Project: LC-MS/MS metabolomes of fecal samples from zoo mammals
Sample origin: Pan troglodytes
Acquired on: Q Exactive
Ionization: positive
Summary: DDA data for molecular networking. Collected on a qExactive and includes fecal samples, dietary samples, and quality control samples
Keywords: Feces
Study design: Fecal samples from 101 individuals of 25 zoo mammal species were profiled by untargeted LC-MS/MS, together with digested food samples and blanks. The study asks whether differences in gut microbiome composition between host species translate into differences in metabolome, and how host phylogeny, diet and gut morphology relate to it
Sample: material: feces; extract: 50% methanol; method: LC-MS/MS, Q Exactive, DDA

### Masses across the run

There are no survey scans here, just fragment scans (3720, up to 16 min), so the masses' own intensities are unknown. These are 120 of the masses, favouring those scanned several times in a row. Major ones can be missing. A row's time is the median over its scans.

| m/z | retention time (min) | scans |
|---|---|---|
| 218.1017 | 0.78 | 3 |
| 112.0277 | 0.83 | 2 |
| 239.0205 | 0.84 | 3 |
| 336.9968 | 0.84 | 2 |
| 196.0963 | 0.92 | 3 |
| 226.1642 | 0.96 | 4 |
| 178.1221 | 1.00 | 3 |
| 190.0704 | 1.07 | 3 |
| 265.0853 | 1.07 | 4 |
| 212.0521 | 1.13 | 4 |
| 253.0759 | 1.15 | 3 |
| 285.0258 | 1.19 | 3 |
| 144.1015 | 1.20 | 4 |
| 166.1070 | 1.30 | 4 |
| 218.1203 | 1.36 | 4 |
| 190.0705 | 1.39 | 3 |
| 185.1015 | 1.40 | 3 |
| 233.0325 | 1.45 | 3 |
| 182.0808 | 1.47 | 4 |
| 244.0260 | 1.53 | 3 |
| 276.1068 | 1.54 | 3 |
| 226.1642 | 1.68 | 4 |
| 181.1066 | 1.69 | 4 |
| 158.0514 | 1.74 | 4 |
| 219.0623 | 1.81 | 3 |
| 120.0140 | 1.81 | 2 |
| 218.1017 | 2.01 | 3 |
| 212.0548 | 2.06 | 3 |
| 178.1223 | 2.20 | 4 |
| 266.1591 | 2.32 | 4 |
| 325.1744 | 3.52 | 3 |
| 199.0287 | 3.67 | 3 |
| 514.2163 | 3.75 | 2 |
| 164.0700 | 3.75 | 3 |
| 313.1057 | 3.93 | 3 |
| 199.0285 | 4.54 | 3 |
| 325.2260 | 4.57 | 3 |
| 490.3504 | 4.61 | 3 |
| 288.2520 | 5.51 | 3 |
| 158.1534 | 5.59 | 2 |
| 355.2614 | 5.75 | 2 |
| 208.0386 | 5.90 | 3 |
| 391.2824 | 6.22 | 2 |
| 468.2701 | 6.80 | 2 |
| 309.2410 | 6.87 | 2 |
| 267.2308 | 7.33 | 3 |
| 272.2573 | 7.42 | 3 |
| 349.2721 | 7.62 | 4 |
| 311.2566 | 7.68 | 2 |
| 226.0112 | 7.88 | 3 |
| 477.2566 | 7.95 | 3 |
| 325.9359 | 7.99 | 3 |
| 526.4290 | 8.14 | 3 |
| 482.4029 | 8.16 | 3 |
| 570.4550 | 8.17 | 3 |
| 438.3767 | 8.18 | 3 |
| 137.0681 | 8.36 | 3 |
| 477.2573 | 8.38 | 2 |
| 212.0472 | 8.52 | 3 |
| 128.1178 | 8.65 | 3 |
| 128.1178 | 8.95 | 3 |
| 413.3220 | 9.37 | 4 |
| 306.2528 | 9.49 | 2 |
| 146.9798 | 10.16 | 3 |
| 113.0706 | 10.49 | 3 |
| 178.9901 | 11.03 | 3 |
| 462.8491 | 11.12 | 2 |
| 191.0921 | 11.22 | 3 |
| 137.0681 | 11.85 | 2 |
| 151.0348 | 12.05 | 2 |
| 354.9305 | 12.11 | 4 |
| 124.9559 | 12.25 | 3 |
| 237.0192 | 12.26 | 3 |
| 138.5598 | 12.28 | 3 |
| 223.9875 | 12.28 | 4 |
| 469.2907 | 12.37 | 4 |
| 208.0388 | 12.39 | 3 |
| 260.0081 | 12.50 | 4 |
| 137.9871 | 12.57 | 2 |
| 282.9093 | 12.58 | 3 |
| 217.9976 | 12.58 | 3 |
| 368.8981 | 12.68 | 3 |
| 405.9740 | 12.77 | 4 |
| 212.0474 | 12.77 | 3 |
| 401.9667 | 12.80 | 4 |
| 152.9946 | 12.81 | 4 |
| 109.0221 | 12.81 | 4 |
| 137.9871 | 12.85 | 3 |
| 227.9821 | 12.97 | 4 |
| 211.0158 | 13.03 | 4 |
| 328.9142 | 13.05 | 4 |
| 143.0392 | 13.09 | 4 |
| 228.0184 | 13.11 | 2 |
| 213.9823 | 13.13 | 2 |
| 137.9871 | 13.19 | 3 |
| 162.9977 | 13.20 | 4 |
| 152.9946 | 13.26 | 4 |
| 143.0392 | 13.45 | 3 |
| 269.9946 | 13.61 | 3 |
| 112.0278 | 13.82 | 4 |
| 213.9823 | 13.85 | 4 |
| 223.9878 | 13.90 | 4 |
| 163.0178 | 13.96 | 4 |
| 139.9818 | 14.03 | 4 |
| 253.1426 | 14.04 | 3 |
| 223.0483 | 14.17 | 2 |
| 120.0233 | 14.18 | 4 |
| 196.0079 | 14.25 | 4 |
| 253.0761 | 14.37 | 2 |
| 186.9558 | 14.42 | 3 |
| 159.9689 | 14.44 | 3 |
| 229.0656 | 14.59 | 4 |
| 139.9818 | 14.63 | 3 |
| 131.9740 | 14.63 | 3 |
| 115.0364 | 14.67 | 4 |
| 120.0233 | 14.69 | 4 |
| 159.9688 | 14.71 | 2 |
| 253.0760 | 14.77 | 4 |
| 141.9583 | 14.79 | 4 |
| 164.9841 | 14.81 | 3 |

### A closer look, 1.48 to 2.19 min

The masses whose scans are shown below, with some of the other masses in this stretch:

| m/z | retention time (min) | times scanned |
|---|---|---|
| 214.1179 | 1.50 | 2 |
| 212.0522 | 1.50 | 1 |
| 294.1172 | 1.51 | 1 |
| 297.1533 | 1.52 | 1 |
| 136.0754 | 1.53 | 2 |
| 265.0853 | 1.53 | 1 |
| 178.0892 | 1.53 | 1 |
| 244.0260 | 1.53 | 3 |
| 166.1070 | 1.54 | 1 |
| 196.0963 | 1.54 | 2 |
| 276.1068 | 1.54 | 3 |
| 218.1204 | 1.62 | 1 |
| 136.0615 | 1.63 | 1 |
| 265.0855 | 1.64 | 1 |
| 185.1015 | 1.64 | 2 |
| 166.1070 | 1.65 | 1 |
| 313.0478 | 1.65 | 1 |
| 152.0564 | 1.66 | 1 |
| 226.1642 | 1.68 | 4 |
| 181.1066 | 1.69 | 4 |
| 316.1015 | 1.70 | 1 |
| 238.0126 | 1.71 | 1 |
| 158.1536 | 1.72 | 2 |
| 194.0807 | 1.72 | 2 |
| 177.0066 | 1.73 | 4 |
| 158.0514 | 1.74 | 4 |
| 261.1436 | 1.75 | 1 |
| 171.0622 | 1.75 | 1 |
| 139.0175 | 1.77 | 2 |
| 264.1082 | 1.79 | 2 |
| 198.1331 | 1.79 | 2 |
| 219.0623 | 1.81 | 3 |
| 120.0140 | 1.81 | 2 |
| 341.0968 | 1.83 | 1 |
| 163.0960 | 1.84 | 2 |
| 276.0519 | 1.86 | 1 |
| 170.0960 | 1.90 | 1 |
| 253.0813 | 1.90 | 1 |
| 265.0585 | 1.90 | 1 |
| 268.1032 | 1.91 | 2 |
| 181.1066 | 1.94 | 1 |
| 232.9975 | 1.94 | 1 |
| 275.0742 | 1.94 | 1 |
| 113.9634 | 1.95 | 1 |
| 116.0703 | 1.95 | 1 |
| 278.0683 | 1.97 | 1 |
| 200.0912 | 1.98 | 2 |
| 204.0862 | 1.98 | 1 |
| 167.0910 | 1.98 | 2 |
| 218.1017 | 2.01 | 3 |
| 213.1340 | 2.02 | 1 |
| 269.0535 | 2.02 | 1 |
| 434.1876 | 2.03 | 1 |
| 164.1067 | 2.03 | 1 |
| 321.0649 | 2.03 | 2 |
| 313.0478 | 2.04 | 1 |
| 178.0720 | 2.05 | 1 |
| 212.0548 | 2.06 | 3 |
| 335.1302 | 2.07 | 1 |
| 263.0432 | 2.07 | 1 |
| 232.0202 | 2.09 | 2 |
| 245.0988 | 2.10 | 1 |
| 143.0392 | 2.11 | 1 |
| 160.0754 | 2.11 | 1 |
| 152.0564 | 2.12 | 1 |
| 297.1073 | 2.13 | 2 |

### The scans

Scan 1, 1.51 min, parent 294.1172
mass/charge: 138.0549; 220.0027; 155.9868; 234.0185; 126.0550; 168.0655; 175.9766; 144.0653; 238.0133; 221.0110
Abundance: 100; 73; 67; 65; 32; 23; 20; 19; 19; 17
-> Tentatively N-Acetylmuramic Acid, CC(=O)NC1C(O)OC(CO)C(O)C1OC(C)C(=O)O (C11H19NO8, [M+H]+). Some main peaks are unassigned, so the spectrum may be mixed.

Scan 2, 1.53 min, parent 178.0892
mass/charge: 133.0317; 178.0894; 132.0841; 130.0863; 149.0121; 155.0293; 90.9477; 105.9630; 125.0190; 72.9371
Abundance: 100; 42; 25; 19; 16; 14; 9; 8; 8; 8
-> Likely formula C7H15NO2S ([M+H]+, ion C7H16NO2S+). Class: Carboxylic acids and derivatives.
Possible structures for C7H15NO2S [M+H]+ (probability):
- 2-(ethylamino)-4-methylsulfanylbutanoic acid, CCNC(CCSC)C(=O)O (0.11)
- none of these (0.89)

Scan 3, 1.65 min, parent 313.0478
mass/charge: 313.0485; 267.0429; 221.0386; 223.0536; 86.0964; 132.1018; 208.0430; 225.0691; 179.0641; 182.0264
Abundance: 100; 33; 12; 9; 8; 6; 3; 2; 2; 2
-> Likely formula C12H12N2O6S ([M+H]+, ion C12H13N2O6S+).
Possible structures for C12H12N2O6S [M+H]+ (probability):
- O=C(O)C1=NC(C(=O)O)CC(C=C2NC(C(=O)O)CS2)=C1 (in silico) (0.13)
- none of these (0.87)

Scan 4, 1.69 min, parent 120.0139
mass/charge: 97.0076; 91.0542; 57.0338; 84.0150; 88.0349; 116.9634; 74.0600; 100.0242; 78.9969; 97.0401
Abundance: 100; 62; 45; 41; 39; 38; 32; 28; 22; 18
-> Not annotated.

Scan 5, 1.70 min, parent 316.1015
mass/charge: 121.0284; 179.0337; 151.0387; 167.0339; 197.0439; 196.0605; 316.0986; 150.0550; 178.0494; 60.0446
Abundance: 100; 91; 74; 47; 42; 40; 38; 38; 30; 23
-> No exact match. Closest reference: N-acetylneuraminate, CC(=O)NC1C(O)CC(O)(C(=O)O)OC1C(O)C(O)CO ([M+H-2H2O]+ 274.0921), shifted by +42.0106 (+C2H2O). Ion formula C13H18NO8+. The formula is firmer than the structure.

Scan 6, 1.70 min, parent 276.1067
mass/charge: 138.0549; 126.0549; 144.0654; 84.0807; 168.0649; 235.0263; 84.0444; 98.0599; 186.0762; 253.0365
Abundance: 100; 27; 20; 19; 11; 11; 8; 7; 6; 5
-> Comes out with scan 1, and the two masses fit one molecule, C11H19NO8, as [M+H]+ there and [M+H-H2O]+ here. Losses from the precursor: C5H8O4 to 144.0654. Likely N-Acetylmuramic Acid, CC(=O)NC1C(O)OC(CO)C(O)C1OC(C)C(=O)O (C11H19NO8, [M+H-H2O]+). Class: Organooxygen compounds.
Possible structures (probability):
- N-Acetylmuramic Acid, CC(=O)NC1C(O)OC(CO)C(O)C1OC(C)C(=O)O as [M+H-H2O]+ (0.75)
- CC(O)=NC1C2OCC(O2)C(O)C1OC(C)C(=O)O as [M+H]+ (0.13)
- none of these (0.12)

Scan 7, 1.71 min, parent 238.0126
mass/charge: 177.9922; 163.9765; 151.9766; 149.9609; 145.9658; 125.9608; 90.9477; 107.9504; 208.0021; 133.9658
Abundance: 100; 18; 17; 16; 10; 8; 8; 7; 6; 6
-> Reads as inorganic or metal-containing ion.

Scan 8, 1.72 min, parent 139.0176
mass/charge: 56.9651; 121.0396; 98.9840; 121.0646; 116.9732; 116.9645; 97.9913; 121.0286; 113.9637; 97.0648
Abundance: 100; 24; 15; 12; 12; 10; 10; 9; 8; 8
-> Likely calcium adduct ion: CaC4H7N2O+.

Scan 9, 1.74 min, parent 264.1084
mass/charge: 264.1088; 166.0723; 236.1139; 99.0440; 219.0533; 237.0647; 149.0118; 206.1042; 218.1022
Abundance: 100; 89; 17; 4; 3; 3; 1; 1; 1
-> Likely formula C11H13N5O3 ([M+H]+, ion C11H14N5O3+).

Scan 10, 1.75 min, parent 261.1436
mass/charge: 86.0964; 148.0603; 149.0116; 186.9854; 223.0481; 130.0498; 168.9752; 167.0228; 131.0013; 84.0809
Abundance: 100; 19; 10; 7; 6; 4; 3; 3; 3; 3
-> [M+H]+ of C11H20N2O5; a weak lead is Leu-Glu, CC(C)CC(N)C(=O)NC(CCC(=O)O)C(=O)O or something close to it. Class: Carboxylic acids and derivatives.

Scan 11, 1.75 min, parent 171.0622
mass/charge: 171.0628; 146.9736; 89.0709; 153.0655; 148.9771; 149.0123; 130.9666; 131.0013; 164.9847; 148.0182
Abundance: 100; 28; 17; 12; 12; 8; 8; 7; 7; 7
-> The ion is C6H12NaO4+. This ion alone may not settle the call.

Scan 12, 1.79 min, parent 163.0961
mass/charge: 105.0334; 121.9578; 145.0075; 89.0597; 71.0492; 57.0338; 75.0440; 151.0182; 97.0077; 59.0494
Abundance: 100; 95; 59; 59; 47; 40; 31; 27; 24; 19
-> Ion formula probably C7H15O4+.

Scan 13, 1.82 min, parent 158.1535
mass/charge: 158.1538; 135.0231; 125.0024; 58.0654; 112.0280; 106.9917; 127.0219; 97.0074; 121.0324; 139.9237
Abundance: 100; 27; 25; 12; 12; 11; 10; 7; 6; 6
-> Ion formula probably C9H20NO+. The call may need more than this one scan.

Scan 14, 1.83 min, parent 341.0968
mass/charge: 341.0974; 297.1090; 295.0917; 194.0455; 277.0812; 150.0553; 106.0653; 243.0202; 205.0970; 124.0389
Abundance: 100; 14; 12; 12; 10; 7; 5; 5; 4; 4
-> Losses from the precursor: CO2 to 297.1090, CH2O2 to 295.0917, CH2O2 + H2O to 277.0812. Likely formula C14H16N2O8 ([M+H]+, ion C14H17N2O8+). Class: Carboxylic acids and derivatives.
Possible structures for C14H16N2O8 [M+H]+ (probability):
- Glutamic acid-betaxanthin, O=C(O)CCC(NC=CC1=CC(C(=O)O)=NC(C(=O)O)C1)C(=O)O (0.29)
- none of these (0.71)

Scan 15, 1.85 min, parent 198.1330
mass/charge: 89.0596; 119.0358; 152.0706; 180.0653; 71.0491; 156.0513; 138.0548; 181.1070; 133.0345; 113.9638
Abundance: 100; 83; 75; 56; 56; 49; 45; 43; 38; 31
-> Losses from the precursor: NH3 to 181.1070. The ion is C7H20NO5+. This scan alone may not settle the call.

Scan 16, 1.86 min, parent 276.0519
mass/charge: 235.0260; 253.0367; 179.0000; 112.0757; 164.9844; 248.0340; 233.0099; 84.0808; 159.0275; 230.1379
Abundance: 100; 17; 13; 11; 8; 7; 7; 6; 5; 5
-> Reads as metal adduct ion.

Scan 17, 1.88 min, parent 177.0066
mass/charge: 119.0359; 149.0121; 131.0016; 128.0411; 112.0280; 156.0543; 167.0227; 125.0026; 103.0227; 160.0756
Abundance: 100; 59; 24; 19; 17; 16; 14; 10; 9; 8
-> Reads as metal adduct ion. This scan alone may not settle the call.

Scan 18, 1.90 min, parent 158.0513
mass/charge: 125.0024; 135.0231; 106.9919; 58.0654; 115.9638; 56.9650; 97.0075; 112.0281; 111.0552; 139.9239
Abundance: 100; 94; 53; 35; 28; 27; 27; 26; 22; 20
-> Fragments with one fitting formula: 111.0552 C5H7N2O+.

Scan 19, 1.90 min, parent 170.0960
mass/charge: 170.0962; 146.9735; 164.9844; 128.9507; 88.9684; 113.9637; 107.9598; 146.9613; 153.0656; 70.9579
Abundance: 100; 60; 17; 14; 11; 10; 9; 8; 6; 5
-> Reads as inorganic or metal-containing ion.

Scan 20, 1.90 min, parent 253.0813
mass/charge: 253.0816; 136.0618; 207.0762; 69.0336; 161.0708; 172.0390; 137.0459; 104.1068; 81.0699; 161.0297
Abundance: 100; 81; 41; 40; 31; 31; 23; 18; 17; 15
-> Losses from the precursor: CH2O2 to 207.0762. Fragments with one fitting formula: 137.0459 C5H5N4O+, 136.0618 C5H6N5+, 81.0699 C6H9+, 69.0336 C4H5O+.

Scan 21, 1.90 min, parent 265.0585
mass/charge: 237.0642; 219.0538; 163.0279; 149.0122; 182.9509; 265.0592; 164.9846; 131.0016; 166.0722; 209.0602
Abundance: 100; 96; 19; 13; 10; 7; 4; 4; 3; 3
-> Reads as metal adduct ion.

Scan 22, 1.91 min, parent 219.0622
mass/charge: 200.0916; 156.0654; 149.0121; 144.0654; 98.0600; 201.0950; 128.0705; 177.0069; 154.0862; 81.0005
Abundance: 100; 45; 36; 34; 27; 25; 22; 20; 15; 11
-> Ion formula probably C7H16KO5+. This ion alone may not settle the call. Some main peaks are unassigned, so the spectrum may be mixed.

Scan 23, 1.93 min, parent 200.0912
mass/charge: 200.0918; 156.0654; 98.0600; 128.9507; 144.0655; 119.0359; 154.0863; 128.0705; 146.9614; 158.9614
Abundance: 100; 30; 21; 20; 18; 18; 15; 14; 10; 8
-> Losses from the precursor: CH2O2 to 154.0863. Ion formula probably C9H14NO4+.

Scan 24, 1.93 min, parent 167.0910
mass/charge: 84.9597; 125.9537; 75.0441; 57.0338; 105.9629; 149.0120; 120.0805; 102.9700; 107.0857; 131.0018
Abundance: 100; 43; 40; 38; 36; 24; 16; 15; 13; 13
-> Fragments with one fitting formula: 107.0857 C8H11+, 75.0441 C3H7O2+.

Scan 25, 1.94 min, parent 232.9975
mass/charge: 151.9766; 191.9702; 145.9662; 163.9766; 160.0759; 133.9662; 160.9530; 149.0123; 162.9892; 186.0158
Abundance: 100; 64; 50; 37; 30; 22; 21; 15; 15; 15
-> Reads as inorganic or metal-containing ion.

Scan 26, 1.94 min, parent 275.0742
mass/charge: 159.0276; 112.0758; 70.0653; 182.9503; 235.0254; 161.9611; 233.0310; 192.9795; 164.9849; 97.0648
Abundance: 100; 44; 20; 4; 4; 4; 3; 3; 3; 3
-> Tentatively Deoxyinosine, O=c1[nH]cnc2c1ncn2C1CC(O)C(CO)O1 (C10H12N4O4, [M+Na]+).
Possible structures for C10H12N4O4 [M+Na]+ (probability):
- Deoxyinosine, O=c1[nH]cnc2c1ncn2C1CC(O)C(CO)O1 (0.58)
- none of these (0.42)

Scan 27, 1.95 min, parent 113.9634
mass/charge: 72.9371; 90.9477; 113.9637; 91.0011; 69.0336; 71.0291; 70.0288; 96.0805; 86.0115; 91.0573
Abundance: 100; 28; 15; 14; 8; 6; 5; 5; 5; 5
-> Likely iron adduct ion: FeC2H4NO+.

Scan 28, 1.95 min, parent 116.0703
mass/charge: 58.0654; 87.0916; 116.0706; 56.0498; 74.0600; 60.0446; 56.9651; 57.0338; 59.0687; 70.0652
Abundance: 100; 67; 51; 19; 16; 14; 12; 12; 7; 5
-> Losses from the precursor: C2H2O to 74.0600, C2H4O2 to 56.0498. Likely formula C5H9NO2 ([M+H]+, ion C5H10NO2+).

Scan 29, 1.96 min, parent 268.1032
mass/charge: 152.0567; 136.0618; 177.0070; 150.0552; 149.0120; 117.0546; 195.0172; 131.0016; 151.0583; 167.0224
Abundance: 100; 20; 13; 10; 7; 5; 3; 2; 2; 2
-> Losses from the precursor: C5H8O4 to 136.0618. [M+H]+ of C10H13N5O4; a weak lead is 2'-Deoxyguanosine, N=c1nc(O)c2ncn(C3CC(O)C(CO)O3)c2[nH]1 or something close to it. Class: Purine nucleosides.
Possible structures for C10H13N5O4 [M+H]+ (probability):
- 2'-Deoxyguanosine, N=c1nc(O)c2ncn(C3CC(O)C(CO)O3)c2[nH]1 (0.38)
- none of these (0.62)

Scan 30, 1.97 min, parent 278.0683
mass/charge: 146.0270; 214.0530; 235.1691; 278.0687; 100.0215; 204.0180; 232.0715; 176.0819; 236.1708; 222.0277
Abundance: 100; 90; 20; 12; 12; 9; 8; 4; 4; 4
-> Losses from the precursor: CH2O2 + H2O to 214.0530, C5H8O4 to 146.0270. Formula candidates: C10H16NO6S+, score 0.47.

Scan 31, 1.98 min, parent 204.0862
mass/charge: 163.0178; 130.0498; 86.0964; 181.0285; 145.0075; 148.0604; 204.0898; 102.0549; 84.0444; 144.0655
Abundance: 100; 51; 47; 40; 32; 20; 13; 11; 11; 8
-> Ion formula probably C8H14NO5+. This scan alone may not settle the call.

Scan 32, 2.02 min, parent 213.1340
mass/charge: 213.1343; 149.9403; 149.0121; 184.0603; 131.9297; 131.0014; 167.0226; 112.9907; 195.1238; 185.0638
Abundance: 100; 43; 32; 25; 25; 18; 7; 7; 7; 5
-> Losses from the precursor: H2O to 195.1238.

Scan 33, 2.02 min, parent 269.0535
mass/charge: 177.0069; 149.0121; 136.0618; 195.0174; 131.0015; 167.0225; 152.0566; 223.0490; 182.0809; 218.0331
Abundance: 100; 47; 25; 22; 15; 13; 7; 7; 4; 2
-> Reads as metal adduct ion. This scan alone may not settle the call.

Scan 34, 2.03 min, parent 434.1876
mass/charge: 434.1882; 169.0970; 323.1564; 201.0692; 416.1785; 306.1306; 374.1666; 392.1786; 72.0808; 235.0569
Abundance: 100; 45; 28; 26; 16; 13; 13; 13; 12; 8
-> Losses from the precursor: H2O to 416.1785, C2H2O to 392.1786. Likely formula C17H31N5O4S2 ([M+H]+, ion C17H32N5O4S2+). This scan alone may not settle the call.

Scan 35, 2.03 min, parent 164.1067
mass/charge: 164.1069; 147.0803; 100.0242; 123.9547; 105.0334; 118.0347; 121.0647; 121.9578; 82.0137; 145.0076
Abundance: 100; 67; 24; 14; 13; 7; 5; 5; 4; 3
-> Losses from the precursor: NH3 to 147.0803, C3H9N to 105.0334. Ion formula probably C10H14NO+.

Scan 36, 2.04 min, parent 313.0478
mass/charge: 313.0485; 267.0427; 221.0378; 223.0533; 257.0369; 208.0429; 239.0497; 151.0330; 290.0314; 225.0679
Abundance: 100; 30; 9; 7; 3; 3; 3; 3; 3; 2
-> Losses from the precursor: CH2O2 to 267.0427. Likely formula C12H12N2O6S ([M+H]+, ion C12H13N2O6S+).
Possible structures for C12H12N2O6S [M+H]+ (probability):
- O=C(O)C1=NC(C(=O)O)CC(C=C2NC(C(=O)O)CS2)=C1 (in silico) (0.13)
- none of these (0.87)

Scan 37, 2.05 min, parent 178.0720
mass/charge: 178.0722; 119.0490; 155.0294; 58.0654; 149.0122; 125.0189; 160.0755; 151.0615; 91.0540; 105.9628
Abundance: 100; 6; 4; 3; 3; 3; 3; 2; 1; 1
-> Losses from the precursor: HCN to 151.0615. Fragments with one fitting formula: 151.0615 C6H7N4O+, 58.0654 C3H8N+.

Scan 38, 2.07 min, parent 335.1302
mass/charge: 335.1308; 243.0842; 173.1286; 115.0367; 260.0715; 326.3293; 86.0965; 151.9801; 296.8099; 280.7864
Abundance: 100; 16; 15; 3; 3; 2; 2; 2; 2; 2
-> Fragments with one fitting formula: 86.0965 C5H12N+.

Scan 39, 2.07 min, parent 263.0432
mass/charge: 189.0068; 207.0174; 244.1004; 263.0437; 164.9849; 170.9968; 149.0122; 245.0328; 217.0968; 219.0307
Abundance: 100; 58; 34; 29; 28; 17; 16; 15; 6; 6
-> Losses from the precursor: H2O to 245.0328.

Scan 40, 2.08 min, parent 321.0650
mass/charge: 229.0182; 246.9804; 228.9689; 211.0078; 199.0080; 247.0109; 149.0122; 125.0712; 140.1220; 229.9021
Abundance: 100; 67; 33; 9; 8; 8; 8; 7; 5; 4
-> Likely iron adduct ion: FeC15H18N2ONa+. This scan alone may not settle the call.

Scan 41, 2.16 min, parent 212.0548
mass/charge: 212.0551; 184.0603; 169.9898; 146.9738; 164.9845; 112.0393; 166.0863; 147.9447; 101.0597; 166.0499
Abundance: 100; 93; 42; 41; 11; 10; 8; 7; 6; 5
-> Losses from the precursor: CO to 184.0603. Ion formula probably C9H10NO5+. The call may need more than this one scan.
Possible structures (probability):
- Betalamic acid, O=CC=C1C=C(C(=O)O)NC(C(=O)O)C1 as [M+H]+ (0.22)
- O=C(O)C(=O)C=CC1=CNC(C(=O)O)C1 as [M+H]+ (0.12)
- 5-(L-alanin-3-yl)-2-hydroxy-cis,cis-muconate 6-semialdehyde, NC(CC(C=O)=CC=C(O)C(=O)O)C(=O)O as [M+H-H2O]+ (0.04)
- none of these (0.62)

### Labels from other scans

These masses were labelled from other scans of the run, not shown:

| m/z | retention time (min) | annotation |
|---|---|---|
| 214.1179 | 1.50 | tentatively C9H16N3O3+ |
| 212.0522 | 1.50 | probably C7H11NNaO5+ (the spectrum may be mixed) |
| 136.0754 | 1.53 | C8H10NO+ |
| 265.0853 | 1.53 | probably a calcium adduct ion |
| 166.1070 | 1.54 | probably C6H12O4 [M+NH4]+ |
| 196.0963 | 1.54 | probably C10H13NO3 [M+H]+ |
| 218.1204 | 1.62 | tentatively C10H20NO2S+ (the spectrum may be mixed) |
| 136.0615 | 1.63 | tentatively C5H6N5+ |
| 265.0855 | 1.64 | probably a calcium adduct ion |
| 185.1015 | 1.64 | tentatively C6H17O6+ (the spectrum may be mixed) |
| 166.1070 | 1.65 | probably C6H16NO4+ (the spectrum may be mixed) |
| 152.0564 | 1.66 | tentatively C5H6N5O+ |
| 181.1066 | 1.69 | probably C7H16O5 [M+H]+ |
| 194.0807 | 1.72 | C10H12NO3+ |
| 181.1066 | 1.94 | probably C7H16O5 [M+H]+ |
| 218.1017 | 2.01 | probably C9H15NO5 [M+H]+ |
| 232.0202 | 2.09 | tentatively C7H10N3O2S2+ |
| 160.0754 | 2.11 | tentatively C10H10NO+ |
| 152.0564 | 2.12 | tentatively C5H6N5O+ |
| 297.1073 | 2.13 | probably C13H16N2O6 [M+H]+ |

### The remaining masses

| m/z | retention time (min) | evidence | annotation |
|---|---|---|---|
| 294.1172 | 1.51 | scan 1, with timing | probably [M+H]+ of the molecule that gives 276.1068 (likely N-Acetylmuramic Acid) |
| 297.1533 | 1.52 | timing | probably [2M+H]+ of the molecule that gives 166.1070 (C6H12O4) |
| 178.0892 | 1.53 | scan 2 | probably C7H15NO2S [M+H]+ |
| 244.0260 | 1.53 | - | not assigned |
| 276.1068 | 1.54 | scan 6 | likely N-Acetylmuramic Acid, C11H19NO8 [M+H-H2O]+ |
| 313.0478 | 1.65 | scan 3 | probably C12H12N2O6S [M+H]+ |
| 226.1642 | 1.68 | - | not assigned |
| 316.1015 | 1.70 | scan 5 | C13H18NO8+ |
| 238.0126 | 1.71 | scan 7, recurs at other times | probably an inorganic or metal-containing ion (perhaps background, or a peak's tail) |
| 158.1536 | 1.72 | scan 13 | tentatively C9H20NO+ |
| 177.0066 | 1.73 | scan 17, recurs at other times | probably a metal adduct ion (perhaps background, or a peak's tail) |
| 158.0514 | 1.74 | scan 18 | not assigned |
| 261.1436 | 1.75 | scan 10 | tentatively Leu-Glu or an isomer, C11H20N2O5 [M+H]+ |
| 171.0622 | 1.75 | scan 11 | probably C6H12NaO4+ |
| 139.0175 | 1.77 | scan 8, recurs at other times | probably a calcium adduct ion (perhaps background, or a peak's tail) |
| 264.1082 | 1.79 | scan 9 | probably C11H13N5O3 [M+H]+ |
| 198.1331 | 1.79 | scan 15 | probably C7H20NO5+ |
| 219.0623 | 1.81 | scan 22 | tentatively C7H16KO5+ (the spectrum may be mixed) |
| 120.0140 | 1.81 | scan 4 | not assigned |
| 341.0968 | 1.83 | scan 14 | probably C14H16N2O8 [M+H]+ |
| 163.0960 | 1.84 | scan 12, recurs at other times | tentatively C7H15O4+ (perhaps background, or a peak's tail) |
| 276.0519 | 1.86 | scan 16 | probably a metal adduct ion |
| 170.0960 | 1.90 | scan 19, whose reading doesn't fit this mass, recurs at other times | not assigned (perhaps background, or a peak's tail) |
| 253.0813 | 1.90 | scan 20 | not assigned |
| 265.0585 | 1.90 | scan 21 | probably a metal adduct ion |
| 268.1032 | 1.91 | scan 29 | tentatively 2'-Deoxyguanosine or an isomer, C10H13N5O4 [M+H]+ |
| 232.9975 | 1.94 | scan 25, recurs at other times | probably an inorganic or metal-containing ion (perhaps background, or a peak's tail) |
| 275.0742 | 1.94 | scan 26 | tentatively Deoxyinosine, C10H12N4O4 [M+Na]+ |
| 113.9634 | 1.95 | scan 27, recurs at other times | probably an iron adduct ion (perhaps background, or a peak's tail) |
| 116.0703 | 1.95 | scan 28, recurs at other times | probably C5H9NO2 [M+H]+ (perhaps background, or a peak's tail) |
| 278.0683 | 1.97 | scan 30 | not assigned |
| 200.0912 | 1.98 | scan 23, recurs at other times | tentatively C9H14NO4+ (perhaps background, or a peak's tail) |
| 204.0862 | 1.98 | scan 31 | tentatively C8H14NO5+ |
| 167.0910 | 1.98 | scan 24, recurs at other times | not assigned (perhaps background, or a peak's tail) |
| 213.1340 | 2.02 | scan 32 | not assigned |
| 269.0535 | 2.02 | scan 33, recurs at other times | probably a metal adduct ion (perhaps background, or a peak's tail) |
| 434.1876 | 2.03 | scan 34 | probably C17H31N5O4S2 [M+H]+ |
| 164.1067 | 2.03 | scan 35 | tentatively C10H14NO+ |
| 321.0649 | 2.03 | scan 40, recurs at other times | probably an iron adduct ion (perhaps background, or a peak's tail) |
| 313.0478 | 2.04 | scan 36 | probably C12H12N2O6S [M+H]+ |
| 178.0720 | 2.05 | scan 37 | not assigned |
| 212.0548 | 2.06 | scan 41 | tentatively C9H10NO5+ |
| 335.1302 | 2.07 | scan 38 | not assigned |
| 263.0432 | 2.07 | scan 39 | not assigned |
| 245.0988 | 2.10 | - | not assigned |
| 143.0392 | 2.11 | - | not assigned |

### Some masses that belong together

- At 1.54 min, 2 masses probably come from one molecule, C6H12O4: 166.1070 [M+NH4]+ and 297.1533 [2M+H]+.
- At 1.54 min, 2 masses probably come from one molecule, likely N-Acetylmuramic Acid (C11H19NO8): 276.1068 [M+H-H2O]+ and 294.1172 [M+H]+.